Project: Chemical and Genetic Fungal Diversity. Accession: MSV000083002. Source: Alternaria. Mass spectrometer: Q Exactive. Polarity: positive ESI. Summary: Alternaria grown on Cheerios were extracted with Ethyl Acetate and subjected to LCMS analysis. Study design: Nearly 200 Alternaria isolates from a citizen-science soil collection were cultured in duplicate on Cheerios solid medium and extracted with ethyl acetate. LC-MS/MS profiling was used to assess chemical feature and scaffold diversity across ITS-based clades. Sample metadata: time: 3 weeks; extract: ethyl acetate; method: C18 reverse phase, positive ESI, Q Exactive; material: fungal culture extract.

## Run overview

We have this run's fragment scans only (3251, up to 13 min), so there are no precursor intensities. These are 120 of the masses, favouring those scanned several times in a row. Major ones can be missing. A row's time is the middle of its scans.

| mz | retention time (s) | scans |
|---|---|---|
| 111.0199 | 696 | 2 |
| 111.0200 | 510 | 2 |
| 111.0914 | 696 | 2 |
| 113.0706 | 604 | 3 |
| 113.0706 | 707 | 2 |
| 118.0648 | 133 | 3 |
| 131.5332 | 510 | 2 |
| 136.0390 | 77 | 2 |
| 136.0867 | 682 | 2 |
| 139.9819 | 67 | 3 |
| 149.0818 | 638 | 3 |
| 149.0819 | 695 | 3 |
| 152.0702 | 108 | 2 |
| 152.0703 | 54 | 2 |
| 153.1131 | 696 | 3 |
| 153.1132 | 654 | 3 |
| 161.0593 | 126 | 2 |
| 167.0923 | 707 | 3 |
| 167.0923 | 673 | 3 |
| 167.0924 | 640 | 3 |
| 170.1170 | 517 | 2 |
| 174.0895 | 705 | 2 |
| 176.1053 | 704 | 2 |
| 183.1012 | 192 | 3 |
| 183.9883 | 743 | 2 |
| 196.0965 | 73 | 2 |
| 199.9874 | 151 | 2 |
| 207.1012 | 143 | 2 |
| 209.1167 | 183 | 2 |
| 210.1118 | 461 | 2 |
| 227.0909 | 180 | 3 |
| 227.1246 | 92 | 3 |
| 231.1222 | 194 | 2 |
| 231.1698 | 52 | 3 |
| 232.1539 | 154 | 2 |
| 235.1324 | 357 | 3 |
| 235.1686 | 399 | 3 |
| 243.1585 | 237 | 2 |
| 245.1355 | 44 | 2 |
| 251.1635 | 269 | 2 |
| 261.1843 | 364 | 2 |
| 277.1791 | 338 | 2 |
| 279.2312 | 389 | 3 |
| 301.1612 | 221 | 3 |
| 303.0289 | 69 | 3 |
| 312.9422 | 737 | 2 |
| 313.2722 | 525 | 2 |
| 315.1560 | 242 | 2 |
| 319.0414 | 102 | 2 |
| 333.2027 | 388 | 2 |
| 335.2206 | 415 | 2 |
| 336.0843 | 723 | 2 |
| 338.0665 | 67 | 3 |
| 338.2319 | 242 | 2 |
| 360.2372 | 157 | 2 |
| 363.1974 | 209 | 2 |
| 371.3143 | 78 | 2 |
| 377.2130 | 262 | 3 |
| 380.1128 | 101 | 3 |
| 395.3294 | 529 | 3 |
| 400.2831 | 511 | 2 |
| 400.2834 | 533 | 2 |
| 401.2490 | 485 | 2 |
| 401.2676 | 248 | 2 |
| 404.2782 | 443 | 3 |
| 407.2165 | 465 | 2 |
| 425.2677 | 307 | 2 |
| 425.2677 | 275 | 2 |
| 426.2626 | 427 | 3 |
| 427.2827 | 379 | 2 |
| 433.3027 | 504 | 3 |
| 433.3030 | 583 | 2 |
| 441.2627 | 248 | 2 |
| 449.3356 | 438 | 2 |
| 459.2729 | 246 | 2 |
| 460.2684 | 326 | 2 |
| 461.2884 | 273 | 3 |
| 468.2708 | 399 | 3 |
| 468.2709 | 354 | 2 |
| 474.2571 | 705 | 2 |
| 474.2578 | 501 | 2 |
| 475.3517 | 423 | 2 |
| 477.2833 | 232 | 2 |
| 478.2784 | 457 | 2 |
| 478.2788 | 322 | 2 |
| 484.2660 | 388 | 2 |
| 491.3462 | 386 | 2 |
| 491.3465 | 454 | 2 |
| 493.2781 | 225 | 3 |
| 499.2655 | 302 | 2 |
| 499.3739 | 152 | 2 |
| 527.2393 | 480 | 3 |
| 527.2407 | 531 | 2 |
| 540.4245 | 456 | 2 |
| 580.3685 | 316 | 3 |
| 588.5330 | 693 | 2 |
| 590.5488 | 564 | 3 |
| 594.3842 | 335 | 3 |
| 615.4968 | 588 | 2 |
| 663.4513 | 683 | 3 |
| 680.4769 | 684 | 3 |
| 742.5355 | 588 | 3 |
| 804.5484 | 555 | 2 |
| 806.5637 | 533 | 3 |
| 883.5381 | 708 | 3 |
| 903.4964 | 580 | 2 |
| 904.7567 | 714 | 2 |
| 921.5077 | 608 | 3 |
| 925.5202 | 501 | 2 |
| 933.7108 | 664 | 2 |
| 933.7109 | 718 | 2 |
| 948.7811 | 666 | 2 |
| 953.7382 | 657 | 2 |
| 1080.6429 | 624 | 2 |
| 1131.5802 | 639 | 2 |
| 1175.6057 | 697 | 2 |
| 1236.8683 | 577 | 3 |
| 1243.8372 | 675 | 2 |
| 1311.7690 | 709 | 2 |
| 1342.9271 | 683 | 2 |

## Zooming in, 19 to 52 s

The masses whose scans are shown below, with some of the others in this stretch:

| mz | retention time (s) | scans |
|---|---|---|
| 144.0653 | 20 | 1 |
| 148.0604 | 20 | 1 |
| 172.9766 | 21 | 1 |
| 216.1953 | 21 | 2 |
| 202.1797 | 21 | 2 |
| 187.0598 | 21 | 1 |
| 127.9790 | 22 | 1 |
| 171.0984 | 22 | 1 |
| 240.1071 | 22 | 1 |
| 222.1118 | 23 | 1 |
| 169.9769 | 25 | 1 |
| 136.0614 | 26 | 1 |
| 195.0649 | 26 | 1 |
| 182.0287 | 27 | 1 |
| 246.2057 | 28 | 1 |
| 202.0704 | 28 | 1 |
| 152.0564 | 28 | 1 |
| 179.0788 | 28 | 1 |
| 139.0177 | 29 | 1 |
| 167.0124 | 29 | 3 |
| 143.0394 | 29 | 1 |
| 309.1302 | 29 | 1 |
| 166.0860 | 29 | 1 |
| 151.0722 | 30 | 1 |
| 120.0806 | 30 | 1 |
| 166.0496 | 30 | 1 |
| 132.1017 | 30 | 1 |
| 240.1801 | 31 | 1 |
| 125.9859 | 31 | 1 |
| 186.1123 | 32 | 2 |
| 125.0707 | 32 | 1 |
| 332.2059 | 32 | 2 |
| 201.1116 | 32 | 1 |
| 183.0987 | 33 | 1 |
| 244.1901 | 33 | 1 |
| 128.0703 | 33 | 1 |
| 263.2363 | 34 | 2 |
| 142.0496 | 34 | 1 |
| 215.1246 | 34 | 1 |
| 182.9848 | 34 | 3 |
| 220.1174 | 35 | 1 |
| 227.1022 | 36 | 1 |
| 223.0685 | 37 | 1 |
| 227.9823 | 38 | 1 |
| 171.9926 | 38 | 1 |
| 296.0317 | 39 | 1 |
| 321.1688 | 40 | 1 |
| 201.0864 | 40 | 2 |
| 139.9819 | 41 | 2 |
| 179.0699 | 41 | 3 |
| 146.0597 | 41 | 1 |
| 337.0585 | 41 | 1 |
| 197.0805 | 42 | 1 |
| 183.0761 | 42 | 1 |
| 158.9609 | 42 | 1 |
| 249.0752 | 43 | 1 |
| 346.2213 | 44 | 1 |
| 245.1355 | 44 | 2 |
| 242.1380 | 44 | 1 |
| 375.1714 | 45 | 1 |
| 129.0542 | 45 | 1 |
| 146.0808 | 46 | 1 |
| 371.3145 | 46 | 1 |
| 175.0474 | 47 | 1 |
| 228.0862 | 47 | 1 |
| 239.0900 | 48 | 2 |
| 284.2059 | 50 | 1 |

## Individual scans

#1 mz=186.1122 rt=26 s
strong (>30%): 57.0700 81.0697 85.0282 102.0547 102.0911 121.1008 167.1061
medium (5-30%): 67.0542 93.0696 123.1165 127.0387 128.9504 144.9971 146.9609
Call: Mass differences fit C3H9N to 127.0387, C5H7NO3 to 57.0700. Fragment formulas: 102.0911 C5H12NO+, 57.0700 C4H9+. Likely formula C9H15NO3 ([M+H]+, ion C9H16NO3+).
Chance of each structure for C9H15NO3 [M+H]+: 7% CC(=O)CC(=O)NC(=O)CC(C)C (in silico); 6% 2-methyl-N-(3-oxobutanoyl)butanamide, CCC(C)C(=O)NC(=O)CC(C)=O; 4% N-(3-oxobutanoyl)pentanamide, CCCCC(=O)NC(=O)CC(C)=O; 83% other

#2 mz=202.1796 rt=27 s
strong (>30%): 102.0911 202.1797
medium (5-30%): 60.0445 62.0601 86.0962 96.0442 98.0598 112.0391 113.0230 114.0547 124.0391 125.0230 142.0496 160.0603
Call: The ion is C11H24NO2+. This scan alone may not settle the call.

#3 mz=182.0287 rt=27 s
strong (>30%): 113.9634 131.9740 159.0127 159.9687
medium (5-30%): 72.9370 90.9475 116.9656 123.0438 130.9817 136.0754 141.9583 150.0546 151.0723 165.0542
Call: Fragments with one fitting formula: 123.0438 C7H7O2+.

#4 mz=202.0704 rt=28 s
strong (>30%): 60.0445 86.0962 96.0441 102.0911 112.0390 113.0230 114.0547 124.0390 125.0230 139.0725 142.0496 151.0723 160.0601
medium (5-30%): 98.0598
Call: Mass differences fit C2H2O to 160.0601, C2H4O2 to 142.0496. Fragment formulas: 142.0496 C6H8NO3+, 114.0547 C5H8NO2+, 102.0911 C5H12NO+, 86.0962 C5H12N+. Ion formula probably C8H12NO5+.
Chance of each structure for C8H13NO6 [M+H-H2O]+: 18% CC(=O)NC1C(=O)OC(CO)C(O)C1O; 82% other

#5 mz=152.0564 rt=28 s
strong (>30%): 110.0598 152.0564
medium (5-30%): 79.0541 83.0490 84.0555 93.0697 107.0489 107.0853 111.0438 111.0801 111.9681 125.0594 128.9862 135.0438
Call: Ion formula probably C5H6N5O+.

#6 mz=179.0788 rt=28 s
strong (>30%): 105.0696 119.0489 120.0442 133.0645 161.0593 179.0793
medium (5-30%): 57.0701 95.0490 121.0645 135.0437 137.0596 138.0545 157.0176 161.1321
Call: Ion formula probably C7H12N2NaO2+. This ion alone may not settle the call.

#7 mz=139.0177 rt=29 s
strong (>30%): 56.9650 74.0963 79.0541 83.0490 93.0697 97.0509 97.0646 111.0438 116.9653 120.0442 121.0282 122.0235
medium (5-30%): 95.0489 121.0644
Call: No confident match or formula.

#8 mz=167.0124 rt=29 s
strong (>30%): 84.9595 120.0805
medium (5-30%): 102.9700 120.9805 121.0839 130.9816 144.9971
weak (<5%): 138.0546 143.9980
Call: Likely calcium adduct ion: CaC5H7N2O2+. This scan alone may not settle the call.

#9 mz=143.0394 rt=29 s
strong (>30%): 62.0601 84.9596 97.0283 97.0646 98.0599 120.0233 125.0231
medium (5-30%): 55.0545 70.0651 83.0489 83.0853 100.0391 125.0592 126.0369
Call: Fragments with one fitting formula: 98.0599 C5H8NO+, 97.0646 C6H9O+, 83.0489 C5H7O+, 70.0651 C4H8N+. Possible markers: 70.0651 (proline immonium).

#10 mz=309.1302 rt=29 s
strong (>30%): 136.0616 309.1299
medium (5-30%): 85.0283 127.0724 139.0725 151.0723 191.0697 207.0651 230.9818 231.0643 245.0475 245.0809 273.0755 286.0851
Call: Likely formula C12H16N6O4 ([M+H]+, ion C12H17N6O4+). This scan alone may not settle the call.
Chance of each structure for C12H16N6O4 [M+H]+: 22% NECA, CCNC(=O)C1OC(n2cnc3c(N)ncnc32)C(O)C1O; 78% other

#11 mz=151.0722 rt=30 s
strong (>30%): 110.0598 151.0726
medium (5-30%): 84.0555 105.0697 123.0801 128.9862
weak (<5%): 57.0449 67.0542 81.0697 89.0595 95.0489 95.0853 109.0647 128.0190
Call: Ion formula probably C7H12NaO2+. This ion alone may not settle the call.

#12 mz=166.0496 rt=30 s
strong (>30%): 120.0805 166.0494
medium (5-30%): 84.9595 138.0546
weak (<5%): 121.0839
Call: Ion formula probably C8H8NO3+. Much of the strong signal is not assigned to this ion.

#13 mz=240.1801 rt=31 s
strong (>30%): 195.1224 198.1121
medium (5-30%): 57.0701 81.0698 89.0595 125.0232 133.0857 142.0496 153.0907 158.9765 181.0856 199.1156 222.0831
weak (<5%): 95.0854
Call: Mass differences fit C2H7N to 195.1224. Ion formula probably C10H26NO5+. This scan alone may not settle the call. Much of the strong signal is not assigned to this ion.

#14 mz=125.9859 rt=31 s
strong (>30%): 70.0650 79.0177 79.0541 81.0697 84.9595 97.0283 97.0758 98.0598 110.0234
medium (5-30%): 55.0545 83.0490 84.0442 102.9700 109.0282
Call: Fragments with one fitting formula: 79.0177 C5H3O+.

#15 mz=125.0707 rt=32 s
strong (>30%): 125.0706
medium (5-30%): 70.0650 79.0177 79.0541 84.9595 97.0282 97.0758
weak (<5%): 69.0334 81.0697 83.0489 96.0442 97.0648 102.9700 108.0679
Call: Mass differences fit CO to 97.0758. Assigned product ions: 97.0758 C5H9N2+, 96.0442 C5H6NO+, 83.0489 C5H7O+, 79.0177 C5H3O+, 70.0650 C4H8N+, 69.0334 C4H5O+. Likely formula C6H8N2O ([M+H]+, ion C6H9N2O+).

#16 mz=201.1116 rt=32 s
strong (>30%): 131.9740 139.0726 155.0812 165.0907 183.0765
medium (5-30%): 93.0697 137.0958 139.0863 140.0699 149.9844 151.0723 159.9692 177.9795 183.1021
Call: Mass differences fit H2O to 183.1021, 2 H2O to 165.0907, CH2O2 + H2O to 137.0958. Likely formula C10H16O4 ([M+H]+, ion C10H17O4+). Much of the strong signal is not assigned to this ion.

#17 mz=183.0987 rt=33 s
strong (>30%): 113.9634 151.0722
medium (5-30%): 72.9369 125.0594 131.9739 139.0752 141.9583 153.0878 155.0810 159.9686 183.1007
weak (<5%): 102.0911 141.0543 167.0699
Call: Mass differences fit CH2O to 153.0878, CH4O to 151.0722. Ion formula probably C6H11N6O+. Possibly formed in the source.

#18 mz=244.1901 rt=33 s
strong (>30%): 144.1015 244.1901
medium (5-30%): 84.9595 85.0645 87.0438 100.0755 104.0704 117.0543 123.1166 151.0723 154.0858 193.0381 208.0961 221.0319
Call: Likely formula C13H25NO3 ([M+H]+, ion C13H26NO3+).
Chance of each structure for C13H25NO3 [M+H]+: 5% CC(=O)OCCN1C(C)(C)CC(O)CC1(C)C (in silico); 4% CC1(C)CC(O)CC(C)(C)N1CCCC(=O)O; 3% CCOC(=O)CN1C(C)(C)CC(O)CC1(C)C; 88% other

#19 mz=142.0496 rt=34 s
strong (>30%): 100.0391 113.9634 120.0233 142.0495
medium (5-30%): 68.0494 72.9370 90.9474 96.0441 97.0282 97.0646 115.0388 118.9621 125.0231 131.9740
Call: Mass differences fit NH3 to 125.0231, C2H2O to 100.0391, CH3NO to 97.0282, CH2O2 to 96.0441. The ion is C6H8NO3+. This scan alone may not settle the call.

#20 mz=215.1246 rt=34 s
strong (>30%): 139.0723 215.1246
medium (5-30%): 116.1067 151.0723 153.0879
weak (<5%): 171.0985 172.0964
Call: Tentatively 2-N,4-N-bis(methoxymethyl)-1,3,5-triazine-2,4,6-triamine, COCNc1nc(N)nc(NCOC)n1 (C7H14N6O2, [M+H]+). Class: Triazines.
Chance of each structure for C7H14N6O2 [M+H]+: 66% 2-N,4-N-bis(methoxymethyl)-1,3,5-triazine-2,4,6-triamine, COCNc1nc(N)nc(NCOC)n1; 10% 2-N,2-N-bis(methoxymethyl)-1,3,5-triazine-2,4,6-triamine, COCN(COC)c1nc(N)nc(N)n1; 24% other

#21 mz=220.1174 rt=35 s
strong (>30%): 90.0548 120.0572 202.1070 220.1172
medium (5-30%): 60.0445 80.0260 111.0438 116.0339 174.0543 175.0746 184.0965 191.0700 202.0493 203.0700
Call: Mass differences fit H2O to 202.1070, 2 H2O to 184.0965. Fragments: 202.1070 C9H16NO4+, 90.0548 C3H8NO2+. Likely pantothenic acid, CC(C)(CO)C(O)C(=O)NCCC(=O)O (C9H17NO5, [M+H]+).
Chance of each structure for C9H17NO5 [M+H]+: 78% pantothenic acid, CC(C)(CO)C(O)C(=O)NCCC(=O)O; 3% CC(C)(CO)C(O)C(=O)OCCC(N)=O; 19% other

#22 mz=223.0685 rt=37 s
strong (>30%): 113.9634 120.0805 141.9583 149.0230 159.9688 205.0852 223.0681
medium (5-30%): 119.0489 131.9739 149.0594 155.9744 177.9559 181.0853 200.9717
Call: The ion is C8H12N2NaO4+. This ion alone may not settle the call. Much of the strong signal is not assigned to this ion.

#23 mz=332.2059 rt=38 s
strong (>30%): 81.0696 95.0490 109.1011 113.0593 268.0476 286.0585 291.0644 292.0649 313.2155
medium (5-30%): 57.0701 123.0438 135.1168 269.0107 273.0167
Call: Ion formula probably C16H30NO6+. This scan alone may not settle the call.

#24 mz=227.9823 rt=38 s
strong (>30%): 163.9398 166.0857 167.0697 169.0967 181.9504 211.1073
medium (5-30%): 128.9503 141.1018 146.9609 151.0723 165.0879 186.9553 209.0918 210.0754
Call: Likely iron adduct ion: FeC6H8N2O4+. This scan alone may not settle the call.

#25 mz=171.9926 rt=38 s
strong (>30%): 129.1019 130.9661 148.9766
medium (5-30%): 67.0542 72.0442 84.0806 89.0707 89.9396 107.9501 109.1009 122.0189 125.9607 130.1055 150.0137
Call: Reads as inorganic or metal-containing ion.

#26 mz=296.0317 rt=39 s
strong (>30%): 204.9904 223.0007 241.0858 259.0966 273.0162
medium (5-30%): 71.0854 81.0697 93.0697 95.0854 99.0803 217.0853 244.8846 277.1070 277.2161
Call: Fragments with one fitting formula: 95.0854 C7H11+, 93.0697 C7H9+, 81.0697 C6H9+, 71.0854 C5H11+.

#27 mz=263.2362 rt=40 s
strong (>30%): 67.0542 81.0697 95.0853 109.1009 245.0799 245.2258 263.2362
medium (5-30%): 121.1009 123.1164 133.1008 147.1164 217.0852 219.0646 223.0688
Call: Mass differences fit H2O to 245.2258. Assigned ions: 245.2258 C18H29+, 95.0853 C7H11+, 81.0697 C6H9+. The ion is C18H31O+. Class: Fatty Acyls.

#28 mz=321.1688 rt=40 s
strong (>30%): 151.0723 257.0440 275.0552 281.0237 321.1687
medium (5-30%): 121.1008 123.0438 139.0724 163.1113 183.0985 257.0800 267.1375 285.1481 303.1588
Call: Mass differences fit H2O to 303.1588, 2 H2O to 285.1481, 3 H2O to 267.1375. The ion is C18H25O5+. This scan alone may not settle the call. Much of the strong signal is not assigned to this ion.

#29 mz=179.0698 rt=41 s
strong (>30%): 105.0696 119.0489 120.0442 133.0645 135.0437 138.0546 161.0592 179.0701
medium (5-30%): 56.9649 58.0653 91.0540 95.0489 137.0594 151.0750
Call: Mass differences fit H2O to 161.0592, CH2O2 to 133.0645, C2H4O2 to 119.0489, C2H2O3 to 105.0696. Likely formula C10H10O3 ([M+H]+, ion C10H11O3+).

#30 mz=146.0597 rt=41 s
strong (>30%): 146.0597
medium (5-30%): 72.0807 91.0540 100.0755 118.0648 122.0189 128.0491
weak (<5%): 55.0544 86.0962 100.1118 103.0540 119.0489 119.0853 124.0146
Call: Mass differences fit H2O to 128.0491, HCN to 119.0489, CO to 118.0648, HNCO to 103.0540. Fragment formulas: 118.0648 C8H8N+, 91.0540 C7H7+. Ion formula probably C9H8NO+.

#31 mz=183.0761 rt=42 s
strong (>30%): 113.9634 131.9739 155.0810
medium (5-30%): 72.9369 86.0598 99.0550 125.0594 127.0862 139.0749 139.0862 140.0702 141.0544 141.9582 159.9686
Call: Mass differences fit CO to 155.0810, HNCO to 140.0702, CO2 to 139.0862. Fragment formulas: 155.0810 C7H11N2O2+, 140.0702 C7H10NO2+, 139.0862 C7H11N2O+, 127.0862 C6H11N2O+. Ion formula probably C8H11N2O3+.

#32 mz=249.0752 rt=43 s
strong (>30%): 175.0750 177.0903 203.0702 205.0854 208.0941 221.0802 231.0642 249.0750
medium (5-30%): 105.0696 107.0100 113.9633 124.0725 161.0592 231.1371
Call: Mass differences fit H2O to 231.0642, CO to 221.0802, CO2 to 205.0854, CH2O2 to 203.0702. Ion formula probably C13H13O5+.

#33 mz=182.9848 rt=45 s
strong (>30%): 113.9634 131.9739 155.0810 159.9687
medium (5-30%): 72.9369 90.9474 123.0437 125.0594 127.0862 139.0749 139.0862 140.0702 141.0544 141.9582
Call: Likely iron adduct ion: FeC5H7N2O2+. This scan alone may not settle the call.

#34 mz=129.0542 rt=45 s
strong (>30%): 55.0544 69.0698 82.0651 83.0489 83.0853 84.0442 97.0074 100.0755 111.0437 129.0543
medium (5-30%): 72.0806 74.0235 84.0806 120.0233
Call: Mass differences fit H2O to 111.0437, CH2O2 to 83.0489, C2H2O3 to 55.0544. Fragments with one fitting formula: 111.0437 C6H7O2+, 84.0442 C4H6NO+, 83.0489 C5H7O+, 69.0698 C5H9+, 55.0544 C4H7+. Possible markers: 84.0442 (glutamate or glutamine fragment).

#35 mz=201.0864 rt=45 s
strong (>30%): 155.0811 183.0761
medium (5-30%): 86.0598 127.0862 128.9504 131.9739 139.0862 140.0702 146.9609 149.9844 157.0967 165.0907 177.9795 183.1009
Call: Mass differences fit H2O to 183.0761, CH2O2 to 155.0811. Likely formula C8H12N2O4 ([M+H]+, ion C8H13N2O4+).

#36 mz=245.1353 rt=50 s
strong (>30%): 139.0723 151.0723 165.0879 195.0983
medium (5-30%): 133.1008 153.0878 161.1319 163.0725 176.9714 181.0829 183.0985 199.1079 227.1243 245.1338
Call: Ion formula probably C8H17N6O3+. This scan alone may not settle the call.
Chance of each structure for C8H16N6O3 [M+H]+: 25% COCNc1nc(NCO)nc(NCOC)n1; 11% COCN(COC)c1nc(N)nc(NCO)n1; 64% other

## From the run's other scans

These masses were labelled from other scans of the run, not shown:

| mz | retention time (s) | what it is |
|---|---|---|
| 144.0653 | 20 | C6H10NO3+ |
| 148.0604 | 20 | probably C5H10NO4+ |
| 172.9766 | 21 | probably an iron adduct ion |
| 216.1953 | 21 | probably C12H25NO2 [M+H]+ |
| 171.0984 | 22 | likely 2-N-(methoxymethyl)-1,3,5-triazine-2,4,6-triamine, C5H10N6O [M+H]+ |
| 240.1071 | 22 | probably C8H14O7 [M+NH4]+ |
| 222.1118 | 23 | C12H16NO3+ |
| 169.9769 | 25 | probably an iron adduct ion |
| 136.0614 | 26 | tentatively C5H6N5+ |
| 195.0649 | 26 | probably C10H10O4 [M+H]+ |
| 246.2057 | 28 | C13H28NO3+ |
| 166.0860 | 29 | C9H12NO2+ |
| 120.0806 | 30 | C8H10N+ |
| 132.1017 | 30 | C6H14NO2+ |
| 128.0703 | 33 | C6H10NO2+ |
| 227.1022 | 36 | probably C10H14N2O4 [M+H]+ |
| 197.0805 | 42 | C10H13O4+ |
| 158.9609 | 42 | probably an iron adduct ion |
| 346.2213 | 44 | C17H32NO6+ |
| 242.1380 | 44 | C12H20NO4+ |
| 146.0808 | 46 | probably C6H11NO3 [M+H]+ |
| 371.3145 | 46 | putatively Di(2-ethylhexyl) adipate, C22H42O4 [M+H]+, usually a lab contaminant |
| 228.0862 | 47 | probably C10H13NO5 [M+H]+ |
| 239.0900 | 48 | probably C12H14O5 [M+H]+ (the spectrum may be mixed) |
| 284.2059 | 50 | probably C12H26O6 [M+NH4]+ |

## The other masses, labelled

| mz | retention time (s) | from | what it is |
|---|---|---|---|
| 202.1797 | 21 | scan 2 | probably C11H24NO2+ |
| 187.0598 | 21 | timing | probably [M+H-2H2O]+ of the molecule that gives 240.1071 (C8H14O7) |
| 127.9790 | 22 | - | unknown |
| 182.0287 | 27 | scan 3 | unknown |
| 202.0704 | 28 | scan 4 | tentatively C8H12NO5+ |
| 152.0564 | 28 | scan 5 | tentatively C5H6N5O+ |
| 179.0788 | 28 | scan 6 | tentatively C7H12N2NaO2+ |
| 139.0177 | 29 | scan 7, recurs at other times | unknown (perhaps background, or a peak's tail) |
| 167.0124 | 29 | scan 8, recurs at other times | probably a calcium adduct ion (perhaps background, or a peak's tail) |
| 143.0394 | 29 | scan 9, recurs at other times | unknown (perhaps background, or a peak's tail) |
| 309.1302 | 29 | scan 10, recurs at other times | probably C12H16N6O4 [M+H]+ (perhaps background, or a peak's tail) |
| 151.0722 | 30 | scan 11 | tentatively C7H12NaO2+ |
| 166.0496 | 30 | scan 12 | tentatively C8H8NO3+ (the spectrum may be mixed) |
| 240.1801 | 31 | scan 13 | tentatively C10H26NO5+ (the spectrum may be mixed) |
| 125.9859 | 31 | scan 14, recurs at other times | unknown (perhaps background, or a peak's tail) |
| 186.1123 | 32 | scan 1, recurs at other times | probably C9H15NO3 [M+H]+ (perhaps background, or a peak's tail) |
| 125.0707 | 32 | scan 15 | probably C6H8N2O [M+H]+ |
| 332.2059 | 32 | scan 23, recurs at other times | tentatively C16H30NO6+ (perhaps background, or a peak's tail) |
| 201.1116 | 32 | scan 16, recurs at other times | probably C10H16O4 [M+H]+ (the spectrum may be mixed) (perhaps background, or a peak's tail) |
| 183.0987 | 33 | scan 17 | tentatively C6H11N6O+ |
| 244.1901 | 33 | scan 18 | probably C13H25NO3 [M+H]+ |
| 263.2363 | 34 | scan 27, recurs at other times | C18H31O+ (perhaps background, or a peak's tail) |
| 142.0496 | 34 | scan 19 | probably C6H8NO3+ |
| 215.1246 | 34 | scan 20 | tentatively 2-N,4-N-bis(methoxymethyl)-1,3,5-triazine-2,4,6-triamine, C7H14N6O2 [M+H]+, usually a lab contaminant |
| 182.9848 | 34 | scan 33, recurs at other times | probably an iron adduct ion (perhaps background, or a peak's tail) |
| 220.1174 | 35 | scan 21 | likely pantothenic acid, C9H17NO5 [M+H]+ |
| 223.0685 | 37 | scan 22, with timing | probably [M+Na]+ of the molecule that gives 201.0864 (C8H12N2O4) |
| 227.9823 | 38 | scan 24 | probably an iron adduct ion |
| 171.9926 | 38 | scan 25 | probably an inorganic or metal-containing ion |
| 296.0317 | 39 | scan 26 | unknown |
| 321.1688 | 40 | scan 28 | probably C18H25O5+ (the spectrum may be mixed) |
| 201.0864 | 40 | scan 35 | probably C8H12N2O4 [M+H]+ |
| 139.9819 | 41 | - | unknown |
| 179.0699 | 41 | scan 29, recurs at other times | probably C10H10O3 [M+H]+ (perhaps background, or a peak's tail) |
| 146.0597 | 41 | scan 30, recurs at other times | tentatively C9H8NO+ (perhaps background, or a peak's tail) |
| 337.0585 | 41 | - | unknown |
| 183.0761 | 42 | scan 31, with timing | probably [M+H-H2O]+ of the molecule that gives 201.0864 (C8H12N2O4) |
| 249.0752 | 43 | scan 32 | tentatively C13H13O5+ |
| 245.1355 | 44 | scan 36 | tentatively C8H17N6O3+ |
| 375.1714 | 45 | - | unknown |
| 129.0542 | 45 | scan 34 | unknown |
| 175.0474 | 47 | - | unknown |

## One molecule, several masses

- At 22 s, 2 masses probably come from one molecule, C8H14O7: 240.1071 [M+NH4]+ and 187.0598 [M+H-2H2O]+.
- At 40 s, 3 masses probably come from one molecule, C8H12N2O4: 201.0864 [M+H]+, 223.0685 [M+Na]+ and 183.0761 [M+H-H2O]+.